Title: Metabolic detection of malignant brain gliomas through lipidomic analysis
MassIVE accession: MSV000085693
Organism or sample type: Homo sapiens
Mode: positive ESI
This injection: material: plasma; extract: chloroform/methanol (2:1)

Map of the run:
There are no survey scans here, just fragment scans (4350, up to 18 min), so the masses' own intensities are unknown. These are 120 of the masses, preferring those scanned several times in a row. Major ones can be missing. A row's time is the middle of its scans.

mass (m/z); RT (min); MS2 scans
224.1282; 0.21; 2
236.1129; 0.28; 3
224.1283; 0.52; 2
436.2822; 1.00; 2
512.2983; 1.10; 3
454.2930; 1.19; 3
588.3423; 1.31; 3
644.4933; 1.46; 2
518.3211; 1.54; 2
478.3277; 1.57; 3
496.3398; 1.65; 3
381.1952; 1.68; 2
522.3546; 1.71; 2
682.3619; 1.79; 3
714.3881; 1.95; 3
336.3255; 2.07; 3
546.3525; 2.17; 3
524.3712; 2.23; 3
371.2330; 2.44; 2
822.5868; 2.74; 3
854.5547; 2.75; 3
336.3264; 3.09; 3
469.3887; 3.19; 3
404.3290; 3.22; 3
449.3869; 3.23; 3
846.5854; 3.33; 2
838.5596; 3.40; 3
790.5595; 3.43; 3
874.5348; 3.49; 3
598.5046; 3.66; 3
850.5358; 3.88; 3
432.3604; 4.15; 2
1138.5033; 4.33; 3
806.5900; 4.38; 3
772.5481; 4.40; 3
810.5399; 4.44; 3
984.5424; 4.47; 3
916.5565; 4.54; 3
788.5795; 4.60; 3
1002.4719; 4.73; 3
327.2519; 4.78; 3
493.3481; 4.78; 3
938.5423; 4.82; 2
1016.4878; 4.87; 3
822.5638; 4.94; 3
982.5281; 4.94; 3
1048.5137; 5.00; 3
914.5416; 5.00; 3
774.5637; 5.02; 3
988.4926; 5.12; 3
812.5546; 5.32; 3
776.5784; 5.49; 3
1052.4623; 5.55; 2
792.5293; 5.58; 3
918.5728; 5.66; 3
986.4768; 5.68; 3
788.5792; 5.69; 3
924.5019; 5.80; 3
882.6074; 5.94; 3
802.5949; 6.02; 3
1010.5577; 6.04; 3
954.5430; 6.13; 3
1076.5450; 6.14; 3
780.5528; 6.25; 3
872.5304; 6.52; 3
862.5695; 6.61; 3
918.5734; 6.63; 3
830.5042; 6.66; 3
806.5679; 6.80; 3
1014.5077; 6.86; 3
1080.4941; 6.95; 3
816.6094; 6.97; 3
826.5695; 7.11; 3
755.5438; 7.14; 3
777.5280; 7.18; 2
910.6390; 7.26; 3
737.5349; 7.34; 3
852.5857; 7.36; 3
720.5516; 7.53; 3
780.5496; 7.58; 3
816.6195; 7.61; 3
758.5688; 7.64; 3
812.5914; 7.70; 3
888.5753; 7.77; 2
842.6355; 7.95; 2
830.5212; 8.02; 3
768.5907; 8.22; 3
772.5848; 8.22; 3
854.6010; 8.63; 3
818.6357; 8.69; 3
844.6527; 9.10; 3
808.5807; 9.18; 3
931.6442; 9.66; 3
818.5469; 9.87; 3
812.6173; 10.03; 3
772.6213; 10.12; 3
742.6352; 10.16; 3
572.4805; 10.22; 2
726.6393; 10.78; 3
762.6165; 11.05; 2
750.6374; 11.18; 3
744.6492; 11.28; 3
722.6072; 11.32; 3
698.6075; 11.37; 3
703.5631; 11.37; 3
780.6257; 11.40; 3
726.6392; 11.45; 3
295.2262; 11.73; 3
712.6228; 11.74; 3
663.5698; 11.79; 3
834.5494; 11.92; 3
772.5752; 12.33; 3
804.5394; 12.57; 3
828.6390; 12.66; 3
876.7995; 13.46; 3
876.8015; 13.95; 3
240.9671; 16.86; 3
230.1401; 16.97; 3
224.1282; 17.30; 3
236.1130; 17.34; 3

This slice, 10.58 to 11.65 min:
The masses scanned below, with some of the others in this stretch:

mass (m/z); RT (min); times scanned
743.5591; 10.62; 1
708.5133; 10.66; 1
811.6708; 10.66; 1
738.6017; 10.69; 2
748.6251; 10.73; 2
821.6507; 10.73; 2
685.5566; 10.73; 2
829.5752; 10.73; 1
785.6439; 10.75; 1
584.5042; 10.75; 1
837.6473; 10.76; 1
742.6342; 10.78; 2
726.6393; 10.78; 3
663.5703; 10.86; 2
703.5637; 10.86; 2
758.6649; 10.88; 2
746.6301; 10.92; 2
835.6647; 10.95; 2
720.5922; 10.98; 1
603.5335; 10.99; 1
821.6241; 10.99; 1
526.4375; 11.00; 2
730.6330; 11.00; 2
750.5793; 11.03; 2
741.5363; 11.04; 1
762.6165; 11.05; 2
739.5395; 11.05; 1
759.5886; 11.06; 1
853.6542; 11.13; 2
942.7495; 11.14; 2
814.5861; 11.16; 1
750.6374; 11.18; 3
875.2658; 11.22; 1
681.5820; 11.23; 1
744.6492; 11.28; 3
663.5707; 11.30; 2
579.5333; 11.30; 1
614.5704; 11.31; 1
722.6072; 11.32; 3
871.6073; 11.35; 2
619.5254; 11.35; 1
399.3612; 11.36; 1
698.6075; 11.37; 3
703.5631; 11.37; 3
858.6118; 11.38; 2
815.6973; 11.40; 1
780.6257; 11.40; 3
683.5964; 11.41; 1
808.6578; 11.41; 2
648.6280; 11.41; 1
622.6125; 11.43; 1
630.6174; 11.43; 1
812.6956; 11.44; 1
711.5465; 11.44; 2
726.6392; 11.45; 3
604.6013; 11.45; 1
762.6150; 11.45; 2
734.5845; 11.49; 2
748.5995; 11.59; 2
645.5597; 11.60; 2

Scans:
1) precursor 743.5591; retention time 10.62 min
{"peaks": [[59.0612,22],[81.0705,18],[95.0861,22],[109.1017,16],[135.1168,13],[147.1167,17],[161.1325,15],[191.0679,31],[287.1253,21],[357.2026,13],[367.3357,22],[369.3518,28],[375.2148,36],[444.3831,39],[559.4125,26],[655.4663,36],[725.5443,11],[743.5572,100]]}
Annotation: Tentative composition C47H76NaO5+. Estimated probability 0.51.
Peak formulas, by exact mass: 743.5572: precursor | 357.2026: C20H30NaO4+ | 287.1253: C15H20NaO4+ | 191.0679: C9H12NaO3+ | 161.1325: C12H17+ | 147.1167: C11H15+ | 135.1168: C10H15+ | 109.1017: C8H13+ | 95.0861: C7H11+ | 81.0705: C6H9+

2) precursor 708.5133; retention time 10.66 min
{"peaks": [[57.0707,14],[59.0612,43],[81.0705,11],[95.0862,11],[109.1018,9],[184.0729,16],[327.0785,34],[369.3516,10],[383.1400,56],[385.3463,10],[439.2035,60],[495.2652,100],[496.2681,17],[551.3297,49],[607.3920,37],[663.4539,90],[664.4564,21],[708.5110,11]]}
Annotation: By mass alone: 109.1018 C8H13+, 95.0862 C7H11+, 81.0705 C6H9+, 59.0612 C2H7N2+, 57.0707 C4H9+.

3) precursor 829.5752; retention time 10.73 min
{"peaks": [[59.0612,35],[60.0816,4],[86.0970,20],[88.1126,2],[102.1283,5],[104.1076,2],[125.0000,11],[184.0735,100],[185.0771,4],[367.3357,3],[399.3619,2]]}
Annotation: By mass alone: 86.0970 C5H12N+, 59.0612 C2H7N2+.

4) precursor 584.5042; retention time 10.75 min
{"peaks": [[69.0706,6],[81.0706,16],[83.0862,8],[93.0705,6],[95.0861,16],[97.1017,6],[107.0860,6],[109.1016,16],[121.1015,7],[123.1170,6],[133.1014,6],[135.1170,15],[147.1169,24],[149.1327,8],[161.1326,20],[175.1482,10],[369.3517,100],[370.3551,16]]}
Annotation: Tentative composition C38H66NO3+. Estimated probability 0.59.
Peak formulas, by exact mass: 369.3517: C27H45+ | 175.1482: C13H19+ | 161.1326: C12H17+ | 149.1327: C11H17+ | 147.1169: C11H15+ | 135.1170: C10H15+ | 133.1014: C10H13+ | 123.1170: C9H15+ | 121.1015: C9H13+ | 109.1016: C8H13+ | 107.0860: C8H11+ | 97.1017: C7H13+ | 95.0861: C7H11+ | 93.0705: C7H9+ | 83.0862: C6H11+ | 81.0706: C6H9+ | 69.0706: C5H9+
Candidates for C38H62O3 [M+NH4]+, with the chance of each: CC(C)=CCCC(C)=CCOC(=O)OC1CCC2(C)C(=CCC3C2CCC2(C)C(C(C)CCCC(C)C)CCC32)C1 0.10 | not listed 0.90

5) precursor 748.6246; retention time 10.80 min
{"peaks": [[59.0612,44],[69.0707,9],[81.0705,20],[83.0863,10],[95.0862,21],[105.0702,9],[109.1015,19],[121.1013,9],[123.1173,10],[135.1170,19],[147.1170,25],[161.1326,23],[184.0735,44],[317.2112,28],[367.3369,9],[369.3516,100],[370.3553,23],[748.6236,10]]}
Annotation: By mass alone: 123.1173 C9H15+, 121.1013 C9H13+, 109.1015 C8H13+, 105.0702 C8H9+, 95.0862 C7H11+, 83.0863 C6H11+, 81.0705 C6H9+, 69.0707 C5H9+, 59.0612 C2H7N2+.

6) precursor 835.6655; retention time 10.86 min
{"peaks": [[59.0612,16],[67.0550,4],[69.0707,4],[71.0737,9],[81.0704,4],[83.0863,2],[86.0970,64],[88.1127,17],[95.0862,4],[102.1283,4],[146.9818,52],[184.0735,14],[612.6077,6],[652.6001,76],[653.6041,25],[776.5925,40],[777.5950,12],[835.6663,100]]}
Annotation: [M+Na]+ of SM 42:2;O2, C47H93N2O6P. Estimated probability 0.91.
Peak formulas, by exact mass: 835.6663: precursor | 776.5925: C44H84NNaO6P+ | 102.1283: C6H16N+ | 95.0862: C7H11+ | 88.1127: C5H14N+ | 86.0970: C5H12N+ | 81.0704: C6H9+ | 69.0707: C5H9+ | 67.0550: C5H7+ | 59.0612: C2H7N2+

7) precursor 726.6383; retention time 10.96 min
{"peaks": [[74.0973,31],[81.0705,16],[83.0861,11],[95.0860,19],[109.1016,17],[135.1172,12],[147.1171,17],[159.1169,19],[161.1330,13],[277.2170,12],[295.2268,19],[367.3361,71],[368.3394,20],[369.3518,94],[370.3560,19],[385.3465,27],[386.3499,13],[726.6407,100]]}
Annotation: The ion is C47H84NO4+. Estimated probability 0.96.
Peak formulas, by exact mass: 726.6407: precursor | 385.3465: C27H45O+ | 369.3518: C27H45+ | 367.3361: C27H43+ | 295.2268: C18H31O3+ | 277.2170: C18H29O2+ | 161.1330: C12H17+ | 159.1169: C12H15+ | 147.1171: C11H15+ | 135.1172: C10H15+ | 109.1016: C8H13+ | 95.0860: C7H11+ | 83.0861: C6H11+ | 81.0705: C6H9+

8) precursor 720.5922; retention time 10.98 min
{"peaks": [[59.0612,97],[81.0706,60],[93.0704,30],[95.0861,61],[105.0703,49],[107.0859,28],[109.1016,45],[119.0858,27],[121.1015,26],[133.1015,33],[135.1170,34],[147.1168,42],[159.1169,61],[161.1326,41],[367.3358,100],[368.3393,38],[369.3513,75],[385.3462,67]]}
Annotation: Likely formula C47H74O4 ([M+NH4]+, ion C47H78NO4+). Estimated probability 0.97.
Peak formulas, by exact mass: 385.3462: C27H45O+ | 369.3513: C27H45+ | 367.3358: C27H43+ | 161.1326: C12H17+ | 159.1169: C12H15+ | 147.1168: C11H15+ | 135.1170: C10H15+ | 133.1015: C10H13+ | 121.1015: C9H13+ | 119.0858: C9H11+ | 109.1016: C8H13+ | 107.0859: C8H11+ | 105.0703: C8H9+ | 95.0861: C7H11+ | 93.0704: C7H9+ | 81.0706: C6H9+
Candidates for C47H74O4 [M+NH4]+, with the chance of each: CCCCCC(O)C=CC1C(=O)C=CC1CC=CCCCC(=O)OC1CCC2(C)C(=CCC3C2CCC2(C)C(C(C)CCCC(C)C)CCC32)C1 0.47 | not listed 0.53

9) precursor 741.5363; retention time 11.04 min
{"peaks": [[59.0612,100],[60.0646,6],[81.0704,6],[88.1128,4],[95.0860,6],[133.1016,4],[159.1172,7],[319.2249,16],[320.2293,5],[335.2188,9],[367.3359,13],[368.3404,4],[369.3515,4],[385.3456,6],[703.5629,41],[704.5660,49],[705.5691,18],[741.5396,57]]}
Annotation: By mass alone: 159.1172 C12H15+, 95.0860 C7H11+, 81.0704 C6H9+, 59.0612 C2H7N2+.

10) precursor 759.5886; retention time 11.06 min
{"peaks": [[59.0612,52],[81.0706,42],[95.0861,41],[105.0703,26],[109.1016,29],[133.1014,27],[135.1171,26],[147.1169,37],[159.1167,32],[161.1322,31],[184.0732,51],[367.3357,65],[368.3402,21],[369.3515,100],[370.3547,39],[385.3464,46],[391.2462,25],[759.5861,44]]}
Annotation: By mass alone: 135.1171 C10H15+, 133.1014 C10H13+, 109.1016 C8H13+, 105.0703 C8H9+, 95.0861 C7H11+, 81.0706 C6H9+, 59.0612 C2H7N2+.

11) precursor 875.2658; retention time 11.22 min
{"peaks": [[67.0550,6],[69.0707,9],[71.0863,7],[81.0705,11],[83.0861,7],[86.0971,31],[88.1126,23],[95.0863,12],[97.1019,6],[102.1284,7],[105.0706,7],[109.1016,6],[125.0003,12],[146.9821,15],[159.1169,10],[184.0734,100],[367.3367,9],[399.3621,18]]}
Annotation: By mass alone: 109.1016 C8H13+, 105.0706 C8H9+, 102.1284 C6H16N+, 97.1019 C7H13+, 95.0863 C7H11+, 88.1126 C5H14N+, 86.0971 C5H12N+, 83.0861 C6H11+, 81.0705 C6H9+, 71.0863 C5H11+, 69.0707 C5H9+, 67.0550 C5H7+.

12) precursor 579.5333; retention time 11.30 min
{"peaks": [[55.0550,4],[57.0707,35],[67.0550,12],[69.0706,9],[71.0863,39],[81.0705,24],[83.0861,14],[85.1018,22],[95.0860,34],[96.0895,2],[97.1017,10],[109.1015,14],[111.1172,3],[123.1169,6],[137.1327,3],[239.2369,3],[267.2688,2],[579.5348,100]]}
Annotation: The ion is C37H71O4+. Estimated probability 1.00.
Peak formulas, by exact mass: 579.5348: precursor | 267.2688: C18H35O+ | 239.2369: C16H31O+ | 137.1327: C10H17+ | 123.1169: C9H15+ | 111.1172: C8H15+ | 109.1015: C8H13+ | 97.1017: C7H13+ | 95.0860: C7H11+ | 85.1018: C6H13+ | 83.0861: C6H11+ | 81.0705: C6H9+ | 71.0863: C5H11+ | 69.0706: C5H9+ | 67.0550: C5H7+ | 57.0707: C4H9+ | 55.0550: C4H7+

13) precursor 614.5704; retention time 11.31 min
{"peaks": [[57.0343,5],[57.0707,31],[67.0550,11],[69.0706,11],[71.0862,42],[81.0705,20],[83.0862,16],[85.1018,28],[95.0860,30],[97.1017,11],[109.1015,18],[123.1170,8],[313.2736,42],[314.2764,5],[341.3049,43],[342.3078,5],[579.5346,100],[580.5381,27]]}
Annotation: Level 3: DG 16:0_18:0 | C37H72O5 | [M+NH4]+. Branching and the place of the chain on the backbone are not determined.
Peak formulas, by exact mass: 579.5346: C37H71O4+ | 341.3049: C21H41O3+ | 313.2736: C19H37O3+ | 123.1170: C9H15+ | 109.1015: C8H13+ | 97.1017: C7H13+ | 95.0860: C7H11+ | 85.1018: C6H13+ | 83.0862: C6H11+ | 81.0705: C6H9+ | 71.0862: C5H11+ | 69.0706: C5H9+ | 67.0550: C5H7+ | 57.0707: C4H9+ | 57.0343: C3H5O+

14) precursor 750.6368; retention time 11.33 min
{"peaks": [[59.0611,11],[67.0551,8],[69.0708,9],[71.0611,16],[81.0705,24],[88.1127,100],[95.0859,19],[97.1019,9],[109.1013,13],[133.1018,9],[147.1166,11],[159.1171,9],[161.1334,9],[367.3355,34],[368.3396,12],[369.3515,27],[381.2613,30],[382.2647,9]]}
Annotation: Tentative composition C49H84NO4+. Estimated probability 0.50.
Peak formulas, by exact mass: 381.2613: C29H33+ | 369.3515: C27H45+ | 367.3355: C27H43+ | 161.1334: C12H17+ | 159.1171: C12H15+ | 147.1166: C11H15+ | 133.1018: C10H13+ | 109.1013: C8H13+ | 97.1019: C7H13+ | 95.0859: C7H11+ | 81.0705: C6H9+ | 69.0708: C5H9+ | 67.0551: C5H7+

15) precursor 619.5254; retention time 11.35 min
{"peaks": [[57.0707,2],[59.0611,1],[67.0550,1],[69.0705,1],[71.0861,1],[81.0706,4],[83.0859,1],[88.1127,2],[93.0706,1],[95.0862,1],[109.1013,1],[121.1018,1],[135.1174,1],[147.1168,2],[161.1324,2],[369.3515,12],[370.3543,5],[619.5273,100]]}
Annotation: Elutes with scan 13, and the two masses fit one molecule, C37H72O5, as [M+NH4]+ there and [M+Na]+ here. That would make the ion C37H72NaO5+.
Peak formulas, by exact mass: 619.5273: precursor | 161.1324: C12H17+ | 147.1168: C11H15+ | 135.1174: C10H15+ | 121.1018: C9H13+ | 109.1013: C8H13+ | 95.0862: C7H11+ | 93.0706: C7H9+ | 83.0859: C6H11+ | 81.0706: C6H9+ | 71.0861: C5H11+ | 69.0705: C5H9+ | 67.0550: C5H7+ | 57.0707: C4H9+

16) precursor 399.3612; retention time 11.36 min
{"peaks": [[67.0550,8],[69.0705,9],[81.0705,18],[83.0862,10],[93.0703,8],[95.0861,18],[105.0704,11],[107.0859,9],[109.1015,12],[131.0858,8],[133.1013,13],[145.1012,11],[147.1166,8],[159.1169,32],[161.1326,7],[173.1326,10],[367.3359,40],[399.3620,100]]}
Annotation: The ion is C28H47O+. Estimated probability 0.99.
Peak formulas, by exact mass: 399.3620: precursor | 367.3359: C27H43+ | 173.1326: C13H17+ | 161.1326: C12H17+ | 159.1169: C12H15+ | 147.1166: C11H15+ | 145.1012: C11H13+ | 133.1013: C10H13+ | 131.0858: C10H11+ | 109.1015: C8H13+ | 107.0859: C8H11+ | 105.0704: C8H9+ | 95.0861: C7H11+ | 93.0703: C7H9+ | 83.0862: C6H11+ | 81.0705: C6H9+ | 69.0705: C5H9+ | 67.0550: C5H7+

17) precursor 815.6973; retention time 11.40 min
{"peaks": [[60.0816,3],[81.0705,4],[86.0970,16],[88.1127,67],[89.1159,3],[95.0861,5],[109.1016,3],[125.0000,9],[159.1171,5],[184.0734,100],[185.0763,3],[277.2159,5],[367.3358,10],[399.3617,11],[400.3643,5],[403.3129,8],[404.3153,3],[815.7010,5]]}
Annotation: Lipid: SM 42:1;O2 (C47H95N2O6P, [M+H]+). Only the total of carbons and double bonds is known.
Peak formulas, by exact mass: 815.7010: precursor | 277.2159: C18H29O2+ | 159.1171: C12H15+ | 95.0861: C7H11+ | 88.1127: C5H14N+ | 86.0970: C5H12N+

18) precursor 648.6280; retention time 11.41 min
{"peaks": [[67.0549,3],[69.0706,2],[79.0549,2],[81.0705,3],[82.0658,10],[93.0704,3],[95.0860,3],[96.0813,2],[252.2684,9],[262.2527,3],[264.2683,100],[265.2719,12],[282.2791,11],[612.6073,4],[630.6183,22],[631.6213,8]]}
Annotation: Lipid: Cer 18:1;O2/24:1 (C42H81NO3, [M+H]+).
Peak formulas, by exact mass: 630.6183: C42H80NO2+ | 612.6073: C42H78NO+ | 282.2791: C18H36NO+ | 264.2683: C18H34N+ | 252.2684: C17H34N+ | 82.0658: C5H8N+

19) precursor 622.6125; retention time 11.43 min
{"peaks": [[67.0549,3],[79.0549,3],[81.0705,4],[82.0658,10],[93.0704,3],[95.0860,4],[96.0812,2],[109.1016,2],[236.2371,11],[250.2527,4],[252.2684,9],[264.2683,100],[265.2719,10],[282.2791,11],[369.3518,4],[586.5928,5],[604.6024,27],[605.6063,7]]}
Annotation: Lipid: Cer 18:1;O2/22:0 (C40H79NO3, [M+H]+).
Peak formulas, by exact mass: 604.6024: C40H78NO2+ | 586.5928: C40H76NO+ | 282.2791: C18H36NO+ | 264.2683: C18H34N+ | 252.2684: C17H34N+ | 250.2527: C17H32N+ | 236.2371: C16H30N+ | 82.0658: C5H8N+

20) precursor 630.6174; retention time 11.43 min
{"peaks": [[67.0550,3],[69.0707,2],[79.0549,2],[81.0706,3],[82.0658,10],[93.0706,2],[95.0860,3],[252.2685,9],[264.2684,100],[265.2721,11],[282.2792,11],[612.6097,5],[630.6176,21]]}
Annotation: Comes out with scan 18, and the two masses fit one molecule, C42H81NO3, as [M+H]+ there and [M+H-H2O]+ here. The ion is then C42H80NO2+.
Peak formulas, by exact mass: 630.6176: precursor | 612.6097: C42H78NO+ | 282.2792: C18H36NO+ | 264.2684: C18H34N+ | 252.2685: C17H34N+ | 82.0658: C5H8N+

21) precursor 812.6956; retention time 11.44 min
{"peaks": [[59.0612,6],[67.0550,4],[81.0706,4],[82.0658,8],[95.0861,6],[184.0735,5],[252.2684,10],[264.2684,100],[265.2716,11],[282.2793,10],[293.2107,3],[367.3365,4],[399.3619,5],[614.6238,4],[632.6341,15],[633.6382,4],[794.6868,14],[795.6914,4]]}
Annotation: [M+H]+ of HexCer 18:1;O2/24:0, C48H93NO8 (rule-based lipid annotation). Double-bond positions are not determined.
Peak formulas, by exact mass: 794.6868: C48H92NO7+ | 632.6341: C42H82NO2+ | 614.6238: C42H80NO+ | 399.3619: C28H47O+ | 367.3365: C27H43+ | 282.2793: C18H36NO+ | 264.2684: C18H34N+ | 252.2684: C17H34N+ | 95.0861: C7H11+ | 82.0658: C5H8N+

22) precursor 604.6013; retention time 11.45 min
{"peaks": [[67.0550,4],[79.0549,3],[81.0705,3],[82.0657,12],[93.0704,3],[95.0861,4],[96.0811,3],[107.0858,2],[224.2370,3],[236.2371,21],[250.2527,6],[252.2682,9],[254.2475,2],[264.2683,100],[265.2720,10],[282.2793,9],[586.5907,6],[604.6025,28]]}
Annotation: Appears at about the same time as scan 19, and the two masses fit one molecule, C40H79NO3, as [M+H]+ there and [M+H-H2O]+ here. So this ion is probably C40H78NO2+.
Peak formulas, by exact mass: 604.6025: precursor | 586.5907: C40H76NO+ | 282.2793: C18H36NO+ | 264.2683: C18H34N+ | 252.2682: C17H34N+ | 250.2527: C17H32N+ | 236.2371: C16H30N+ | 82.0657: C5H8N+

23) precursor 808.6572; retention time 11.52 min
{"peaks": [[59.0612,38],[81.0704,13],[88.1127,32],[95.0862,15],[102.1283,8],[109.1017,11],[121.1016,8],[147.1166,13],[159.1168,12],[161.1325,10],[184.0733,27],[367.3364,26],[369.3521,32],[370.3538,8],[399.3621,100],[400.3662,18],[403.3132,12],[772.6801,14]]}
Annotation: Losses from the precursor: HCl to 772.6801. By mass alone: 121.1016 C9H13+, 109.1017 C8H13+, 102.1283 C6H16N+, 95.0862 C7H11+, 88.1127 C5H14N+, 81.0704 C6H9+, 59.0612 C2H7N2+.

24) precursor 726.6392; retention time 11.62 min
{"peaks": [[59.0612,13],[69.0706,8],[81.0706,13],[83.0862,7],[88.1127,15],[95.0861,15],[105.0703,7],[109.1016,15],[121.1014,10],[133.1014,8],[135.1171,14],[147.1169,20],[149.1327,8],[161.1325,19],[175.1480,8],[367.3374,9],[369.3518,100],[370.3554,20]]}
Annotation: Likely formula C47H80O4 ([M+NH4]+, ion C47H84NO4+). Estimated probability 0.91.
Peak formulas, by exact mass: 369.3518: C27H45+ | 367.3374: C27H43+ | 175.1480: C13H19+ | 161.1325: C12H17+ | 149.1327: C11H17+ | 147.1169: C11H15+ | 135.1171: C10H15+ | 133.1014: C10H13+ | 121.1014: C9H13+ | 109.1016: C8H13+ | 105.0703: C8H9+ | 95.0861: C7H11+ | 83.0862: C6H11+ | 81.0706: C6H9+ | 69.0706: C5H9+

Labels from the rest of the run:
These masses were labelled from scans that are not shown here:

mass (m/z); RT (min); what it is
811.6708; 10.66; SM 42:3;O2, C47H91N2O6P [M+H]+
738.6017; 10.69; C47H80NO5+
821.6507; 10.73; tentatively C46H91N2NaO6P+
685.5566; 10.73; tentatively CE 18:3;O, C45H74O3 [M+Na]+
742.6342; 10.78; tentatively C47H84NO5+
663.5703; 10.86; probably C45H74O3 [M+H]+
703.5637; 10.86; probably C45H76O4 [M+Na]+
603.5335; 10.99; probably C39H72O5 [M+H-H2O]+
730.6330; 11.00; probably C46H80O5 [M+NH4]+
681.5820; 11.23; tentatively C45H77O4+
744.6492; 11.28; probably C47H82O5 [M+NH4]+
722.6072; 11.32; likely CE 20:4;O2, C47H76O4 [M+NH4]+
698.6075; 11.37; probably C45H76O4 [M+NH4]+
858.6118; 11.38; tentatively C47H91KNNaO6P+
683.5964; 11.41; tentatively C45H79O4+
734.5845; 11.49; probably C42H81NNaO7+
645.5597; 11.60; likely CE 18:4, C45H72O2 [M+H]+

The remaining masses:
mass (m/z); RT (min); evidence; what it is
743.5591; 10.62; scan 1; tentatively C47H76NaO5+
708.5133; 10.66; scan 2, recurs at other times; unknown (perhaps background, or a peak's tail)
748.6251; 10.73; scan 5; unknown
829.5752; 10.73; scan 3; unknown
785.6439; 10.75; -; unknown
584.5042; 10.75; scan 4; tentatively C38H66NO3+
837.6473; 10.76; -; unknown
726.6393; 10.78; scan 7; C47H84NO4+
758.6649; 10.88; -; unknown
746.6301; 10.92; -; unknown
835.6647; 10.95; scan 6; SM 42:2;O2, C47H93N2O6P [M+Na]+
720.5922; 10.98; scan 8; probably C47H74O4 [M+NH4]+
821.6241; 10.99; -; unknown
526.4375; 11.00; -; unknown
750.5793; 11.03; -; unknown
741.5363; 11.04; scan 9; unknown
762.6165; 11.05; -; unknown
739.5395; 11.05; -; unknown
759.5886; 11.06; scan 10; unknown
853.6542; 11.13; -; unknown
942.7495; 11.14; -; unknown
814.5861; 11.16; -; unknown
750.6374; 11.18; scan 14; tentatively C49H84NO4+
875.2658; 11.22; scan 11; unknown
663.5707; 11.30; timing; probably [M+H-H2O]+ of the molecule that gives 698.6075 (C45H76O4)
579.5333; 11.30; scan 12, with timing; probably [M+H-H2O]+ of the molecule that gives 614.5704 (DG 16:0_18:0)
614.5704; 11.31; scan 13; DG 16:0_18:0, C37H72O5 [M+NH4]+
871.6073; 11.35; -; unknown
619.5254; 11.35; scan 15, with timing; probably [M+Na]+ of the molecule that gives 614.5704 (DG 16:0_18:0)
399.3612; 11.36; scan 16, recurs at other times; C28H47O+ (perhaps background, or a peak's tail)
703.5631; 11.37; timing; probably [M+Na]+ of the molecule that gives 698.6075 (C45H76O4)
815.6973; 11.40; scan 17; SM 42:1;O2, C47H95N2O6P [M+H]+
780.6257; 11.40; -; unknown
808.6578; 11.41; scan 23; unknown
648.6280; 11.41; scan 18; Cer 18:1;O2/24:1, C42H81NO3 [M+H]+
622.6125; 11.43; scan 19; Cer 18:1;O2/22:0, C40H79NO3 [M+H]+
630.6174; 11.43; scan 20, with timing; probably [M+H-H2O]+ of the molecule that gives 648.6280 (Cer 18:1;O2/24:1)
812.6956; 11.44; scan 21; HexCer 18:1;O2/24:0, C48H93NO8 [M+H]+
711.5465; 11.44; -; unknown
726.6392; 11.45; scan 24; probably C47H80O4 [M+NH4]+
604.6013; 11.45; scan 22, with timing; probably [M+H-H2O]+ of the molecule that gives 622.6125 (Cer 18:1;O2/22:0)
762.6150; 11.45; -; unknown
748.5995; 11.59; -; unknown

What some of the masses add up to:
- At 11.31 min, 3 masses probably come from one molecule, DG 16:0_18:0 (C37H72O5): 614.5704 [M+NH4]+, 619.5254 [M+Na]+ and 579.5333 [M+H-H2O]+.
- At 11.37 min, 3 masses probably come from one molecule, C45H76O4: 698.6075 [M+NH4]+, 703.5631 [M+Na]+ and 663.5707 [M+H-H2O]+.
- At 11.41 min, 2 masses probably come from one molecule, Cer 18:1;O2/24:1 (C42H81NO3): 648.6280 [M+H]+ and 630.6174 [M+H-H2O]+.
- At 11.43 min, 2 masses probably come from one molecule, Cer 18:1;O2/22:0 (C40H79NO3): 622.6125 [M+H]+ and 604.6013 [M+H-H2O]+.